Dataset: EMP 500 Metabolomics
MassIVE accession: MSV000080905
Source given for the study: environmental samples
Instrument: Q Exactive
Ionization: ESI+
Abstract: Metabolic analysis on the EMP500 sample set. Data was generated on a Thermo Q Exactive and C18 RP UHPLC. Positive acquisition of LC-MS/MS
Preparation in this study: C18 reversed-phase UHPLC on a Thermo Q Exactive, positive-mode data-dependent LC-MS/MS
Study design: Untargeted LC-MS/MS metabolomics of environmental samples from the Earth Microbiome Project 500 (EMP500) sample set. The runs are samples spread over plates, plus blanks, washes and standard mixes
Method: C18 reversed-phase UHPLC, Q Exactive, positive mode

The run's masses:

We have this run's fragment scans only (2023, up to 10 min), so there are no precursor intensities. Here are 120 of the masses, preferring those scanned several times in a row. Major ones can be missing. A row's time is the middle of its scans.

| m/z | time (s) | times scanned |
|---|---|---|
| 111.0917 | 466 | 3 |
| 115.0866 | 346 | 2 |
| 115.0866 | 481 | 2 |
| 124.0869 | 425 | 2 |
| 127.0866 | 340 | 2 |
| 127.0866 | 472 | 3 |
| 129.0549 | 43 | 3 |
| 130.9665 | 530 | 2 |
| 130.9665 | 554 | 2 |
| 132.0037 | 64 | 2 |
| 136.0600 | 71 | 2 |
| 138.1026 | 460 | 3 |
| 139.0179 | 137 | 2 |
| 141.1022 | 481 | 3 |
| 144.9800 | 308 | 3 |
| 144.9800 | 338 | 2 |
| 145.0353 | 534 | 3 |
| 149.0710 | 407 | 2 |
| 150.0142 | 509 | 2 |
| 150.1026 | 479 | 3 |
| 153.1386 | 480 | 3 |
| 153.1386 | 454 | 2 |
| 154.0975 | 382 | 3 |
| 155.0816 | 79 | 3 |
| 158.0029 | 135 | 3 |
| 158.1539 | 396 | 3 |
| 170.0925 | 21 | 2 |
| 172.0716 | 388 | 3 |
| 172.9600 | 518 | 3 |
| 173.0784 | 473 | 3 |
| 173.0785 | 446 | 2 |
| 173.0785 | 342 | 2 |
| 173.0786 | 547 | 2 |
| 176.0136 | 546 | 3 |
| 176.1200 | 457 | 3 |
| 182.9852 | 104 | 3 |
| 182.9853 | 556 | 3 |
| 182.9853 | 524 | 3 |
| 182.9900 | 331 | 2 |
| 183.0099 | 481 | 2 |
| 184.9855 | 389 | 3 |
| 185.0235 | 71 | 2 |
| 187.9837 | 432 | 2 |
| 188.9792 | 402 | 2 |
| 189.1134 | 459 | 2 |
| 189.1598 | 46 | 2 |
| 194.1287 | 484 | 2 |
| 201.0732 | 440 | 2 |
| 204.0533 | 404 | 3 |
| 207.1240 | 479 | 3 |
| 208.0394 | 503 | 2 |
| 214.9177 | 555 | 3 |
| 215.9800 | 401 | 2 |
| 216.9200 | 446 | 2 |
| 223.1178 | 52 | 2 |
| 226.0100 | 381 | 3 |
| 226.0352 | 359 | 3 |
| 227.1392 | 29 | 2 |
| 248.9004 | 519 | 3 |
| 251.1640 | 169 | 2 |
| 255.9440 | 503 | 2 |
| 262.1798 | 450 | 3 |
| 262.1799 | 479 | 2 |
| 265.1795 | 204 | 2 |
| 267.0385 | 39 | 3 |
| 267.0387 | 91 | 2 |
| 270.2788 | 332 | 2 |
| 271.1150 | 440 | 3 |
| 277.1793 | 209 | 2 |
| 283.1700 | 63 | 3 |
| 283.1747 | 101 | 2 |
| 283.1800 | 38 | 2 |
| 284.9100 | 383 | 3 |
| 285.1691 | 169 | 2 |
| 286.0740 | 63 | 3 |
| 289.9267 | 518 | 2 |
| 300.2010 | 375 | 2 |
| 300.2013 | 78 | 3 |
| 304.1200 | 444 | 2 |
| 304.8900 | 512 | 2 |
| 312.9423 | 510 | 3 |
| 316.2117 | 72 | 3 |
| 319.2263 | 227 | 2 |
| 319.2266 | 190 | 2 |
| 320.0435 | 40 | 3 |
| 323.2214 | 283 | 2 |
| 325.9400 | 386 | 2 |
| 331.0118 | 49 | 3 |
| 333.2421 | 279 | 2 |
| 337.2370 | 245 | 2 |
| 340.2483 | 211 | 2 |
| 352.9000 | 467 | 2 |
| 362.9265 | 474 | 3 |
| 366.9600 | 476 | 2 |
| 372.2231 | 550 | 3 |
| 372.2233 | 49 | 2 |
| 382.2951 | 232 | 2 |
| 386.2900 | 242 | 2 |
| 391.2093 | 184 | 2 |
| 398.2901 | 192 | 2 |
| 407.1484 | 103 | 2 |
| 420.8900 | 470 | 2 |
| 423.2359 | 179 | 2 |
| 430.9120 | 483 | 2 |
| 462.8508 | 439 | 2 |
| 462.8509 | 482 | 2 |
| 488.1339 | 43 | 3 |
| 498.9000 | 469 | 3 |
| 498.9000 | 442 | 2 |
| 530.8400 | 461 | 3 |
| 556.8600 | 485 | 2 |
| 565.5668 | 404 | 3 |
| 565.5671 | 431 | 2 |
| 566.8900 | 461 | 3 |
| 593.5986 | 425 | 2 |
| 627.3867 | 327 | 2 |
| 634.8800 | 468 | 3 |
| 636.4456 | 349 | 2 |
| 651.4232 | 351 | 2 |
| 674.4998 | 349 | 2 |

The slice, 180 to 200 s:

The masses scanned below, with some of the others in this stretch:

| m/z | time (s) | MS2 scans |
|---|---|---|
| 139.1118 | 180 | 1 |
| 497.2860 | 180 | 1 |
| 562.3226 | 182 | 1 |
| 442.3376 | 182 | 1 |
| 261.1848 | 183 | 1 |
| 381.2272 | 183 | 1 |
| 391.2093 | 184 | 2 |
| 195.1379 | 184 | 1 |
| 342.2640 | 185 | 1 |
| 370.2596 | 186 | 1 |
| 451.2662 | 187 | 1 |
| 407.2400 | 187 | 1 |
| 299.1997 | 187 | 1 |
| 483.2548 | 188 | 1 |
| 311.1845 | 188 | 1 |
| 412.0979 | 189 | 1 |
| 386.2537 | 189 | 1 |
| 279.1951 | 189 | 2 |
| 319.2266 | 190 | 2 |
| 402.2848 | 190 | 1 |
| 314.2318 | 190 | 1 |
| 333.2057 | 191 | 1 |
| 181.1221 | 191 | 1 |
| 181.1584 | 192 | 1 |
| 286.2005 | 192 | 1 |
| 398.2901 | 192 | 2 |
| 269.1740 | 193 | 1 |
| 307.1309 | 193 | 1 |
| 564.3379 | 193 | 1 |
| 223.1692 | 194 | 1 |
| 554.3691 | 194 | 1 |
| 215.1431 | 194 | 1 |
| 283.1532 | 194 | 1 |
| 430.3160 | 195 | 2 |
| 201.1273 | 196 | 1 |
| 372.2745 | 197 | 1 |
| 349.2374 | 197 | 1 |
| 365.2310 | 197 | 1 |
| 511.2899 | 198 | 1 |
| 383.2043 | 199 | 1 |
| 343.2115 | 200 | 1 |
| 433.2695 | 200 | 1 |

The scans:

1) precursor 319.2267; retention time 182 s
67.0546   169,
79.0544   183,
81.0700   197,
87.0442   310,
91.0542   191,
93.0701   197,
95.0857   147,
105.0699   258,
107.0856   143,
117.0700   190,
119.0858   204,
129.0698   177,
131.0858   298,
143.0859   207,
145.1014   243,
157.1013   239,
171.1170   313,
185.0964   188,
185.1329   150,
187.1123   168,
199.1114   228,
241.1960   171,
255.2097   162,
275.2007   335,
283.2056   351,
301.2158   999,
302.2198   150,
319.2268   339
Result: The ion is C20H31O3+.
Peak assignments:
  67.0546 = C5H7+
  79.0544 = C6H7+
  81.0700 = C6H9+
  87.0442 = C4H7O2+
  91.0542 = C7H7+
  93.0701 = C7H9+
  95.0857 = C7H11+
  105.0699 = C8H9+
  107.0856 = C8H11+
  117.0700 = C9H9+
  119.0858 = C9H11+
  129.0698 = C10H9+
  131.0858 = C10H11+
  143.0859 = C11H11+
  145.1014 = C11H13+
  157.1013 = C12H13+
  171.1170 = C13H15+
  185.1329 = C14H17+
  187.1123 = C13H15O+
  241.1960 = C18H25+ loss of C2H6O3
  255.2097 = C19H27+ loss of CH2O2 + H2O
  275.2007 = C18H27O2+ loss of C2H4O
  283.2056 = C20H27O+ loss of 2 H2O
  301.2158 = C20H29O2+ loss of H2O
  319.2268 = C20H31O3+ (precursor)

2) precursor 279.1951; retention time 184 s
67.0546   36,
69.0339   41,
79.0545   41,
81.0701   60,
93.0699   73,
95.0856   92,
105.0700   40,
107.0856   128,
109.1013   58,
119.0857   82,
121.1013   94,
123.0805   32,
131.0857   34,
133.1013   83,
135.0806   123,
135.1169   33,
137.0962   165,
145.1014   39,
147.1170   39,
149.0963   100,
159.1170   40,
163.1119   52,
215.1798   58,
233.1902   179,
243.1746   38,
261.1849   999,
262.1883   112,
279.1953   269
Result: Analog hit: FA 18:2;O3 | [M+H-2H2O]+ | delta -14.0157 | -CH2. Ion formula C17H27O3+. The link is tentative.
Peak assignments:
  67.0546 = C5H7+
  79.0545 = C6H7+
  81.0701 = C6H9+
  93.0699 = C7H9+
  95.0856 = C7H11+
  105.0700 = C8H9+
  107.0856 = C8H11+
  109.1013 = C8H13+
  119.0857 = C9H11+
  121.1013 = C9H13+
  123.0805 = C8H11O+
  131.0857 = C10H11+
  133.1013 = C10H13+
  135.0806 = C9H11O+
  135.1169 = C10H15+
  137.0962 = C9H13O+
  145.1014 = C11H13+
  147.1170 = C11H15+
  149.0963 = C10H13O+
  159.1170 = C12H15+
  163.1119 = C11H15O+
  215.1798 = C16H23+ loss of CH2O2 + H2O
  233.1902 = C16H25O+ loss of CH2O2
  243.1746 = C17H23O+ loss of 2 H2O
  261.1849 = C17H25O2+ loss of H2O
  279.1953 = C17H27O3+ (precursor)

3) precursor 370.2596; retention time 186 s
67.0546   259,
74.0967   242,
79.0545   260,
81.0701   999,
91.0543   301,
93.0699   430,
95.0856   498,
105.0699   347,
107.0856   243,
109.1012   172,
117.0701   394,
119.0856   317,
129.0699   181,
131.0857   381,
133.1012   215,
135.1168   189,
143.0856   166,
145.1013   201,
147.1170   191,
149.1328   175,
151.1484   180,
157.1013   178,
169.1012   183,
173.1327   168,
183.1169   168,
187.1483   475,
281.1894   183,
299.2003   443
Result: The ion is C20H36NO5+.
Peak assignments:
  67.0546 = C5H7+
  79.0545 = C6H7+
  81.0701 = C6H9+
  91.0543 = C7H7+
  93.0699 = C7H9+
  95.0856 = C7H11+
  105.0699 = C8H9+
  107.0856 = C8H11+
  109.1012 = C8H13+
  117.0701 = C9H9+
  119.0856 = C9H11+
  129.0699 = C10H9+
  131.0857 = C10H11+
  133.1012 = C10H13+
  135.1168 = C10H15+
  143.0856 = C11H11+
  145.1013 = C11H13+
  147.1170 = C11H15+
  149.1328 = C11H17+
  151.1484 = C11H19+
  157.1013 = C12H13+
  169.1012 = C13H13+
  173.1327 = C13H17+
  183.1169 = C14H15+
  187.1483 = C14H19+
  281.1894 = C20H25O+
  299.2003 = C20H27O2+

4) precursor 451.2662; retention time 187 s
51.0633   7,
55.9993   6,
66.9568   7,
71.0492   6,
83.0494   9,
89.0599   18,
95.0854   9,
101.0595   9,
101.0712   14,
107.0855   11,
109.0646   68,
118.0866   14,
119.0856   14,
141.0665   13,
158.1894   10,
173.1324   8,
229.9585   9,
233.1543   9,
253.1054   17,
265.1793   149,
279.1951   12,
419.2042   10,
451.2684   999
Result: Best ion formula, uncertain: C25H39O7+. A better scan would help confirm this.
Peak assignments:
  71.0492 = C4H7O+
  83.0494 = C5H7O+
  95.0854 = C7H11+
  101.0595 = C5H9O2+
  107.0855 = C8H11+
  109.0646 = C7H9O+
  119.0856 = C9H11+
  173.1324 = C13H17+
  233.1543 = C15H21O2+
  265.1793 = C16H25O3+
  279.1951 = C17H27O3+
  451.2684 = C25H39O7+ (precursor)

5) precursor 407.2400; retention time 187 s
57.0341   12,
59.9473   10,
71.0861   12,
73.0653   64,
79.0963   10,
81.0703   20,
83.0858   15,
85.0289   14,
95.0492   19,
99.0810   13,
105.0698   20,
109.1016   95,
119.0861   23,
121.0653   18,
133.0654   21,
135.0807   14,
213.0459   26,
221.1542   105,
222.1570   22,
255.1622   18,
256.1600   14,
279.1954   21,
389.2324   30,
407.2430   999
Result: Best ion formula, uncertain: C21H36NaO6+. A better scan would help confirm this.
Peak assignments:
  57.0341 = C3H5O+
  71.0861 = C5H11+
  73.0653 = C4H9O+
  81.0703 = C6H9+
  83.0858 = C6H11+
  85.0289 = C4H5O2+
  95.0492 = C6H7O+
  99.0810 = C6H11O+
  105.0698 = C8H9+
  109.1016 = C8H13+
  119.0861 = C9H11+
  121.0653 = C8H9O+
  133.0654 = C9H9O+
  135.0807 = C9H11O+
  221.1542 = C14H21O2+
  279.1954 = C17H27O3+
  389.2324 = C21H34NaO5+ loss of H2O
  407.2430 = C21H36NaO6+ (precursor)

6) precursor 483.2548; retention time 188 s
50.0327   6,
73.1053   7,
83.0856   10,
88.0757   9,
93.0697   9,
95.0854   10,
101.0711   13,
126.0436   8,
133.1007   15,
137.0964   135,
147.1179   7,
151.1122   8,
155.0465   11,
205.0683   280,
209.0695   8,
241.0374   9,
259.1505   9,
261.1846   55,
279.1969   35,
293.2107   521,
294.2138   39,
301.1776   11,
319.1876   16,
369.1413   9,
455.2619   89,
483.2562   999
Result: Best ion formula, uncertain: C23H40NaO9+. This ion alone may not settle the call.
Peak assignments:
  137.0964 = C9H13O+
  205.0683 = C6H14NaO6+
  261.1846 = C17H25O2+
  279.1969 = C17H27O3+
  455.2619 = C22H40NaO8+ loss of CO
  483.2562 = C23H40NaO9+ (precursor)

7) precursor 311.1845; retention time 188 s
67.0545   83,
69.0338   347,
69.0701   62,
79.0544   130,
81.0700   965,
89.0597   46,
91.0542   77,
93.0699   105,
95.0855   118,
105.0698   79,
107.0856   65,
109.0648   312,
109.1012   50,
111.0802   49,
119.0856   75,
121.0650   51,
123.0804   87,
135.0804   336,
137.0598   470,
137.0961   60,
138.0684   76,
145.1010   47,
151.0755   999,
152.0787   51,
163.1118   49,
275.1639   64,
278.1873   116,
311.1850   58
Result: Ion C17H27O5+, likely [M+H]+ of C17H26O5; structure open.
Peak assignments:
  67.0545 = C5H7+
  69.0338 = C4H5O+
  69.0701 = C5H9+
  79.0544 = C6H7+
  81.0700 = C6H9+
  91.0542 = C7H7+
  93.0699 = C7H9+
  95.0855 = C7H11+
  105.0698 = C8H9+
  107.0856 = C8H11+
  109.0648 = C7H9O+
  109.1012 = C8H13+
  111.0802 = C7H11O+
  119.0856 = C9H11+
  121.0650 = C8H9O+
  123.0804 = C8H11O+
  135.0804 = C9H11O+
  137.0598 = C8H9O2+
  137.0961 = C9H13O+
  145.1010 = C11H13+
  151.0755 = C9H11O2+
  163.1118 = C11H15O+
  275.1639 = C17H23O3+ loss of 2 H2O
  311.1850 = C17H27O5+ (precursor)

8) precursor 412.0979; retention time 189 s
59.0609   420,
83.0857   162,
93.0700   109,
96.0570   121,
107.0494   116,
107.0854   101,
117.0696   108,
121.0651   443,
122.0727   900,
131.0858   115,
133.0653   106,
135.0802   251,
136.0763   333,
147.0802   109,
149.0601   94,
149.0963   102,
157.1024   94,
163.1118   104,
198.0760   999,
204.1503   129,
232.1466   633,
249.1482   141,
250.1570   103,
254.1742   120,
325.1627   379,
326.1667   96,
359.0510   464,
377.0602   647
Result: Precursor loses H2O + NH3 to 377.0602. Low-mass fragments fit 157.1024 C12H13+, 136.0763 C8H10NO+, 131.0858 C10H11+, 117.0696 C9H9+, 107.0854 C8H11+, 93.0700 C7H9+, 83.0857 C6H11+, 59.0609 C2H7N2+. Often a marker: 136.0763 (tyrosine immonium); isomers are possible. No confident formula. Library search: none.

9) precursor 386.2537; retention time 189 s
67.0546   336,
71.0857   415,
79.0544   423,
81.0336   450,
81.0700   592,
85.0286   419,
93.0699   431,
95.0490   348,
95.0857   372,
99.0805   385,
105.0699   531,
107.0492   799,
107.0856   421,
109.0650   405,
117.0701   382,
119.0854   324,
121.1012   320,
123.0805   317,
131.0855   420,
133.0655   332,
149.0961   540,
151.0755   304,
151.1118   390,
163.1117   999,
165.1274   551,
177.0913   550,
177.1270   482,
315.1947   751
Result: Best ion formula, uncertain: C20H36NO6+.
Peak assignments:
  67.0546 = C5H7+
  71.0857 = C5H11+
  79.0544 = C6H7+
  81.0336 = C5H5O+
  81.0700 = C6H9+
  85.0286 = C4H5O2+
  93.0699 = C7H9+
  95.0490 = C6H7O+
  95.0857 = C7H11+
  99.0805 = C6H11O+
  105.0699 = C8H9+
  107.0492 = C7H7O+
  107.0856 = C8H11+
  109.0650 = C7H9O+
  117.0701 = C9H9+
  119.0854 = C9H11+
  121.1012 = C9H13+
  123.0805 = C8H11O+
  131.0855 = C10H11+
  133.0655 = C9H9O+
  149.0961 = C10H13O+
  151.0755 = C9H11O2+
  151.1118 = C10H15O+
  163.1117 = C11H15O+
  165.1274 = C11H17O+
  177.0913 = C11H13O2+
  177.1270 = C12H17O+
  315.1947 = C20H27O3+

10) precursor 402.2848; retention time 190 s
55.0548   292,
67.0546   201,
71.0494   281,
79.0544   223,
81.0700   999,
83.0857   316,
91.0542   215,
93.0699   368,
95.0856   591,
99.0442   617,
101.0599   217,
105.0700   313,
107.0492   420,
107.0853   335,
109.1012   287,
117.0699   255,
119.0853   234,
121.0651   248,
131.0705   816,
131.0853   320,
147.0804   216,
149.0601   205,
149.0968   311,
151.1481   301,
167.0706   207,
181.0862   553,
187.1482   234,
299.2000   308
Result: Best ion formula, uncertain: C21H40NO6+.
Peak assignments:
  55.0548 = C4H7+
  67.0546 = C5H7+
  71.0494 = C4H7O+
  79.0544 = C6H7+
  81.0700 = C6H9+
  83.0857 = C6H11+
  91.0542 = C7H7+
  93.0699 = C7H9+
  95.0856 = C7H11+
  99.0442 = C5H7O2+
  101.0599 = C5H9O2+
  105.0700 = C8H9+
  107.0492 = C7H7O+
  107.0853 = C8H11+
  109.1012 = C8H13+
  117.0699 = C9H9+
  119.0853 = C9H11+
  121.0651 = C8H9O+
  131.0705 = C6H11O3+
  131.0853 = C10H11+
  147.0804 = C10H11O+
  149.0601 = C9H9O2+
  149.0968 = C10H13O+
  151.1481 = C11H19+
  167.0706 = C9H11O3+
  181.0862 = C10H13O3+
  187.1482 = C14H19+
  299.2000 = C20H27O2+

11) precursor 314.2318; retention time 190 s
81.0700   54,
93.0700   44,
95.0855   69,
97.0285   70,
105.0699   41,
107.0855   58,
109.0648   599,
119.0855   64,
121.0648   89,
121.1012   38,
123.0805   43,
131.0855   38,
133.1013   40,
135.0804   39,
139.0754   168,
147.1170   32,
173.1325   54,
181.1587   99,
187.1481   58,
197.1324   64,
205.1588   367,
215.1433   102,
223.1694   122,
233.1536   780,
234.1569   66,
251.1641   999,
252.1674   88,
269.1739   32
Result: Ion C17H32NO4+, likely [M+NH4]+ of C17H28O4; structure open.
Peak assignments:
  81.0700 = C6H9+
  93.0700 = C7H9+
  95.0855 = C7H11+
  97.0285 = C5H5O2+
  105.0699 = C8H9+
  107.0855 = C8H11+
  109.0648 = C7H9O+
  119.0855 = C9H11+
  121.0648 = C8H9O+
  123.0805 = C8H11O+
  133.1013 = C10H13+
  139.0754 = C8H11O2+
  181.1587 = C12H21O+
  187.1481 = C14H19+
  197.1324 = C15H17+
  205.1588 = C14H21O+
  215.1433 = C15H19O+
  223.1694 = C14H23O2+ loss of C3H9NO2
  233.1536 = C15H21O2+
  251.1641 = C15H23O3+

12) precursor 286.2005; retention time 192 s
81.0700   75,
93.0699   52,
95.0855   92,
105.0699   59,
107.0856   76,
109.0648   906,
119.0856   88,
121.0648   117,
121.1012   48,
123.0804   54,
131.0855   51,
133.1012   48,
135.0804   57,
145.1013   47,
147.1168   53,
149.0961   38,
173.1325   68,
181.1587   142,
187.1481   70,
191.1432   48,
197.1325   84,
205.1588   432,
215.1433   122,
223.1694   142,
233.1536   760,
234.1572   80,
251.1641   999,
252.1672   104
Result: Ion C15H28NO4+, likely [M+NH4]+ of C15H24O4; structure open.
Peak assignments:
  81.0700 = C6H9+
  93.0699 = C7H9+
  95.0855 = C7H11+
  105.0699 = C8H9+
  107.0856 = C8H11+
  109.0648 = C7H9O+
  119.0856 = C9H11+
  121.0648 = C8H9O+
  121.1012 = C9H13+
  123.0804 = C8H11O+
  131.0855 = C10H11+
  133.1012 = C10H13+
  135.0804 = C9H11O+
  145.1013 = C11H13+
  147.1168 = C11H15+
  173.1325 = C13H17+
  181.1587 = C12H21O+
  187.1481 = C14H19+
  191.1432 = C13H19O+
  197.1325 = C15H17+
  205.1588 = C14H21O+
  215.1433 = C15H19O+
  223.1694 = C14H23O2+ loss of CH5NO2
  233.1536 = C15H21O2+ loss of 2 H2O + NH3
  251.1641 = C15H23O3+ loss of H2O + NH3

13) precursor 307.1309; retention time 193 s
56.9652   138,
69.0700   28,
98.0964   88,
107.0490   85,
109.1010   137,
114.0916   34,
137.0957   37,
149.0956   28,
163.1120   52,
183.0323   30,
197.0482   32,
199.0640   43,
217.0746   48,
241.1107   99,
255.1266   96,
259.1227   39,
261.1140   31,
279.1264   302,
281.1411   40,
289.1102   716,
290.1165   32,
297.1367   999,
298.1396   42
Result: Elutes with scan 12, and together they fit one molecule, C15H24O4, as [M+NH4]+ there and [M+K]+ here. Without that clue: Low-mass fragments fit 109.1010 C8H13+, 98.0964 C6H12N+. No confident formula. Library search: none.

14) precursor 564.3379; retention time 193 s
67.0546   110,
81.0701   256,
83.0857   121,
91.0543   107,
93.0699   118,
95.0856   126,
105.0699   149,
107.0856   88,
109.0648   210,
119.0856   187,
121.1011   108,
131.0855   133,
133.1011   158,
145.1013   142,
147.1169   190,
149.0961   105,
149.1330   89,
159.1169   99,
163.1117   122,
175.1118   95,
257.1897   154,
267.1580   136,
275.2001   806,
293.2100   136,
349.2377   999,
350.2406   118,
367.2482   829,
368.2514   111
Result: Ion C27H50NO11+, likely [M+NH4]+ of C27H46O11; structure open.
Peak assignments:
  67.0546 = C5H7+
  81.0701 = C6H9+
  83.0857 = C6H11+
  91.0543 = C7H7+
  93.0699 = C7H9+
  95.0856 = C7H11+
  105.0699 = C8H9+
  107.0856 = C8H11+
  109.0648 = C7H9O+
  119.0856 = C9H11+
  121.1011 = C9H13+
  131.0855 = C10H11+
  133.1011 = C10H13+
  145.1013 = C11H13+
  147.1169 = C11H15+
  149.0961 = C10H13O+
  149.1330 = C11H17+
  159.1169 = C12H15+
  163.1117 = C11H15O+
  175.1118 = C12H15O+
  257.1897 = C18H25O+
  267.1580 = C15H23O4+
  275.2001 = C18H27O2+
  293.2100 = C18H29O3+
  367.2482 = C21H35O5+

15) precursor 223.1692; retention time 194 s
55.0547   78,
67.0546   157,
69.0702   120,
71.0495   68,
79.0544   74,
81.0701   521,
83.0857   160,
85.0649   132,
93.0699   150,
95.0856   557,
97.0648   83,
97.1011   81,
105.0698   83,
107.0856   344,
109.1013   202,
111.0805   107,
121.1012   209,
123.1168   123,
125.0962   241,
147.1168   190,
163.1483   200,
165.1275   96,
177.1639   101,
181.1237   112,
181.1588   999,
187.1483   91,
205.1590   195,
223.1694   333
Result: Ion C14H23O2+, likely [M+H]+ of C14H22O2; structure open.
Peak assignments:
  55.0547 = C4H7+
  67.0546 = C5H7+
  69.0702 = C5H9+
  71.0495 = C4H7O+
  79.0544 = C6H7+
  81.0701 = C6H9+
  83.0857 = C6H11+
  85.0649 = C5H9O+
  93.0699 = C7H9+
  95.0856 = C7H11+
  97.0648 = C6H9O+
  97.1011 = C7H13+
  105.0698 = C8H9+
  107.0856 = C8H11+
  109.1013 = C8H13+
  111.0805 = C7H11O+
  121.1012 = C9H13+
  123.1168 = C9H15+
  125.0962 = C8H13O+ loss of C6H10O
  147.1168 = C11H15+ loss of C3H8O2
  163.1483 = C12H19+ loss of C2H4O2
  165.1275 = C11H17O+ loss of C3H6O
  177.1639 = C13H21+ loss of CH2O2
  181.1588 = C12H21O+ loss of C2H2O
  187.1483 = C14H19+ loss of 2 H2O
  205.1590 = C14H21O+ loss of H2O
  223.1694 = C14H23O2+ (precursor)

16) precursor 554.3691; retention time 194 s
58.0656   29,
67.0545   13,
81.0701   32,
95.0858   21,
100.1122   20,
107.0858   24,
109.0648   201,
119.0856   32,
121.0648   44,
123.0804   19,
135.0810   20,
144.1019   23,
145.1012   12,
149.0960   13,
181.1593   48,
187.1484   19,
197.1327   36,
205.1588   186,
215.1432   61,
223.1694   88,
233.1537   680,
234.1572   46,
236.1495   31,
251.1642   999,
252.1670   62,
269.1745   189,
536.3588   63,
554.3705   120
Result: Appears at about the same time as scan 12, and the two masses fit one molecule, C15H24O4, as [M+NH4]+ there and [2M+NH4]+ here. So this ion is probably C30H52NO8+.
Peak assignments:
  109.0648 = C7H9O+
  121.0648 = C8H9O+
  181.1593 = C12H21O+
  205.1588 = C14H21O+
  215.1432 = C15H19O+
  223.1694 = C14H23O2+
  233.1537 = C15H21O2+
  251.1642 = C15H23O3+
  269.1745 = C15H25O4+
  536.3588 = C30H50NO7+ loss of H2O
  554.3705 = C30H52NO8+ (precursor)

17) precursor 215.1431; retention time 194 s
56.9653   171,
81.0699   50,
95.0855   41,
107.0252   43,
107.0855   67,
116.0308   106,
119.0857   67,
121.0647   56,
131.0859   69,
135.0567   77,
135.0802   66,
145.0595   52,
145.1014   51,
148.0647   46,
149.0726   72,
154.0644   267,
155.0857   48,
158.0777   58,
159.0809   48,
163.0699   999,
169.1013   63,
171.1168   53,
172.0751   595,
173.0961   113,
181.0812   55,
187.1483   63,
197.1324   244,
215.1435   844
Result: The ion is C15H19O+. Some main peaks are unassigned, so the spectrum may be mixed.

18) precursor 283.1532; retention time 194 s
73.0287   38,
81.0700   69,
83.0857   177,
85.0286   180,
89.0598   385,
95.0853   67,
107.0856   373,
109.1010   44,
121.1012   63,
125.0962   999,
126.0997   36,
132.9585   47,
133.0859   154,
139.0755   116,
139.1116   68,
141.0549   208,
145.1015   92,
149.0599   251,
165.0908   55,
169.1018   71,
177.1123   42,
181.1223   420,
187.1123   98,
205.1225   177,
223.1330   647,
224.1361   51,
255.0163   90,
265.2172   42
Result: Ion C15H23O5+, likely [M+H]+ of C15H22O5; structure open.
Peak assignments:
  81.0700 = C6H9+
  83.0857 = C6H11+
  85.0286 = C4H5O2+
  89.0598 = C4H9O2+
  95.0853 = C7H11+
  107.0856 = C8H11+
  109.1010 = C8H13+
  121.1012 = C9H13+
  125.0962 = C8H13O+
  133.0859 = C6H13O3+
  139.0755 = C8H11O2+
  139.1116 = C9H15O+
  141.0549 = C7H9O3+
  145.1015 = C11H13+
  149.0599 = C9H9O2+
  165.0908 = C10H13O2+
  169.1018 = C13H13+
  177.1123 = C8H17O4+
  181.1223 = C11H17O2+
  187.1123 = C13H15O+
  205.1225 = C13H17O2+ loss of C2H6O3
  223.1330 = C13H19O3+ loss of C2H4O2

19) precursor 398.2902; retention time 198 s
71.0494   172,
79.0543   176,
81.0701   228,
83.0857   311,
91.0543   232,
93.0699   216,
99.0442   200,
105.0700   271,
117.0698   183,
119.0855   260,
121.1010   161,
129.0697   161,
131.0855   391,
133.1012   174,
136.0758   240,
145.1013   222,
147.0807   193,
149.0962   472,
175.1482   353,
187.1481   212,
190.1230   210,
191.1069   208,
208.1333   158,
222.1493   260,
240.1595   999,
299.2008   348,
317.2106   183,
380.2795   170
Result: Ion C22H40NO5+, likely [M+H]+ of C22H39NO5; structure open.
Peak assignments:
  71.0494 = C4H7O+
  79.0543 = C6H7+
  81.0701 = C6H9+
  83.0857 = C6H11+
  91.0543 = C7H7+
  93.0699 = C7H9+
  99.0442 = C5H7O2+
  105.0700 = C8H9+
  117.0698 = C9H9+
  119.0855 = C9H11+
  121.1010 = C9H13+
  129.0697 = C10H9+
  131.0855 = C10H11+
  133.1012 = C10H13+
  136.0758 = C8H10NO+
  145.1013 = C11H13+
  147.0807 = C10H11O+
  149.0962 = C10H13O+
  175.1482 = C13H19+
  187.1481 = C14H19+
  190.1230 = C12H16NO+
  191.1069 = C12H15O2+
  208.1333 = C12H18NO2+
  222.1493 = C13H20NO2+
  240.1595 = C13H22NO3+
  299.2008 = C20H27O2+
  317.2106 = C20H29O3+
  380.2795 = C22H38NO4+ loss of H2O

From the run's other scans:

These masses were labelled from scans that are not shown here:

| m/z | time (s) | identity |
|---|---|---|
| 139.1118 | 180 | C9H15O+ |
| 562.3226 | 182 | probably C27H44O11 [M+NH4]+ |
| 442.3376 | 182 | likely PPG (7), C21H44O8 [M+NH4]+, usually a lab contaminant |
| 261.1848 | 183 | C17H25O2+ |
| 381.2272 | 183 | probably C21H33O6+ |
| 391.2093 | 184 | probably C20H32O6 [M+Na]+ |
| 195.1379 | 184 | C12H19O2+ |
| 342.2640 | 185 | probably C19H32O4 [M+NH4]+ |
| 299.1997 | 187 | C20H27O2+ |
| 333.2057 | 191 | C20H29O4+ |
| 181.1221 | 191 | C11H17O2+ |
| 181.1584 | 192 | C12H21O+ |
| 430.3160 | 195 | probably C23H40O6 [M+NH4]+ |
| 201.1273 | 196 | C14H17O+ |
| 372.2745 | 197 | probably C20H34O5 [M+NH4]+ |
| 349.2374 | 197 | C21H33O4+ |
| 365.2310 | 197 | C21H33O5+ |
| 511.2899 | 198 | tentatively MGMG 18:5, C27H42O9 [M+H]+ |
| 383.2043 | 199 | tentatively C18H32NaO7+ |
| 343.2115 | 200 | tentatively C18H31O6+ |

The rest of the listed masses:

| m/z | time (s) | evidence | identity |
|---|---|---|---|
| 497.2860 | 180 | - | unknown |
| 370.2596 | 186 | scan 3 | C20H36NO5+ |
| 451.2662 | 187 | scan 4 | tentatively C25H39O7+ |
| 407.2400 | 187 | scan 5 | tentatively C21H36NaO6+ |
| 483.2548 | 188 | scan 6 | tentatively C23H40NaO9+ |
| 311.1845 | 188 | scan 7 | probably C17H26O5 [M+H]+ |
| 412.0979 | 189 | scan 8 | unknown |
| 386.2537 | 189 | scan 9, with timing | probably [M+NH4]+ of the molecule that gives 391.2093 (C20H32O6) |
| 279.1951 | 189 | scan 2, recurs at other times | C17H27O3+ (perhaps background, or a peak's tail) |
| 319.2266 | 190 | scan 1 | C20H31O3+ |
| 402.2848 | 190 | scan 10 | tentatively C21H40NO6+ |
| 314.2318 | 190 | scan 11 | probably C17H28O4 [M+NH4]+ |
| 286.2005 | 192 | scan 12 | probably C15H24O4 [M+NH4]+ |
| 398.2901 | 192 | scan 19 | probably C22H39NO5 [M+H]+ |
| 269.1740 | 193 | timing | probably [M+H]+ of the molecule that gives 286.2005 (C15H24O4) |
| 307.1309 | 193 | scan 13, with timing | probably [M+K]+ of the molecule that gives 286.2005 (C15H24O4) |
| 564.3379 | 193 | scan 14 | probably C27H46O11 [M+NH4]+ |
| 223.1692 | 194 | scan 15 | probably C14H22O2 [M+H]+ |
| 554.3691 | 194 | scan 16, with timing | probably [2M+NH4]+ of the molecule that gives 286.2005 (C15H24O4) |
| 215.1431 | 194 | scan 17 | probably C15H19O+ (the spectrum may be mixed) |
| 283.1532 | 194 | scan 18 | probably C15H22O5 [M+H]+ |
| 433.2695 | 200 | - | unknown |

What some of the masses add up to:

- At 184 s, 2 masses probably come from one molecule, C20H32O6: 391.2093 [M+Na]+ and 386.2537 [M+NH4]+.
- At 192 s, 4 masses probably come from one molecule, C15H24O4: 286.2005 [M+NH4]+, 269.1740 [M+H]+, 307.1309 [M+K]+ and 554.3691 [2M+NH4]+.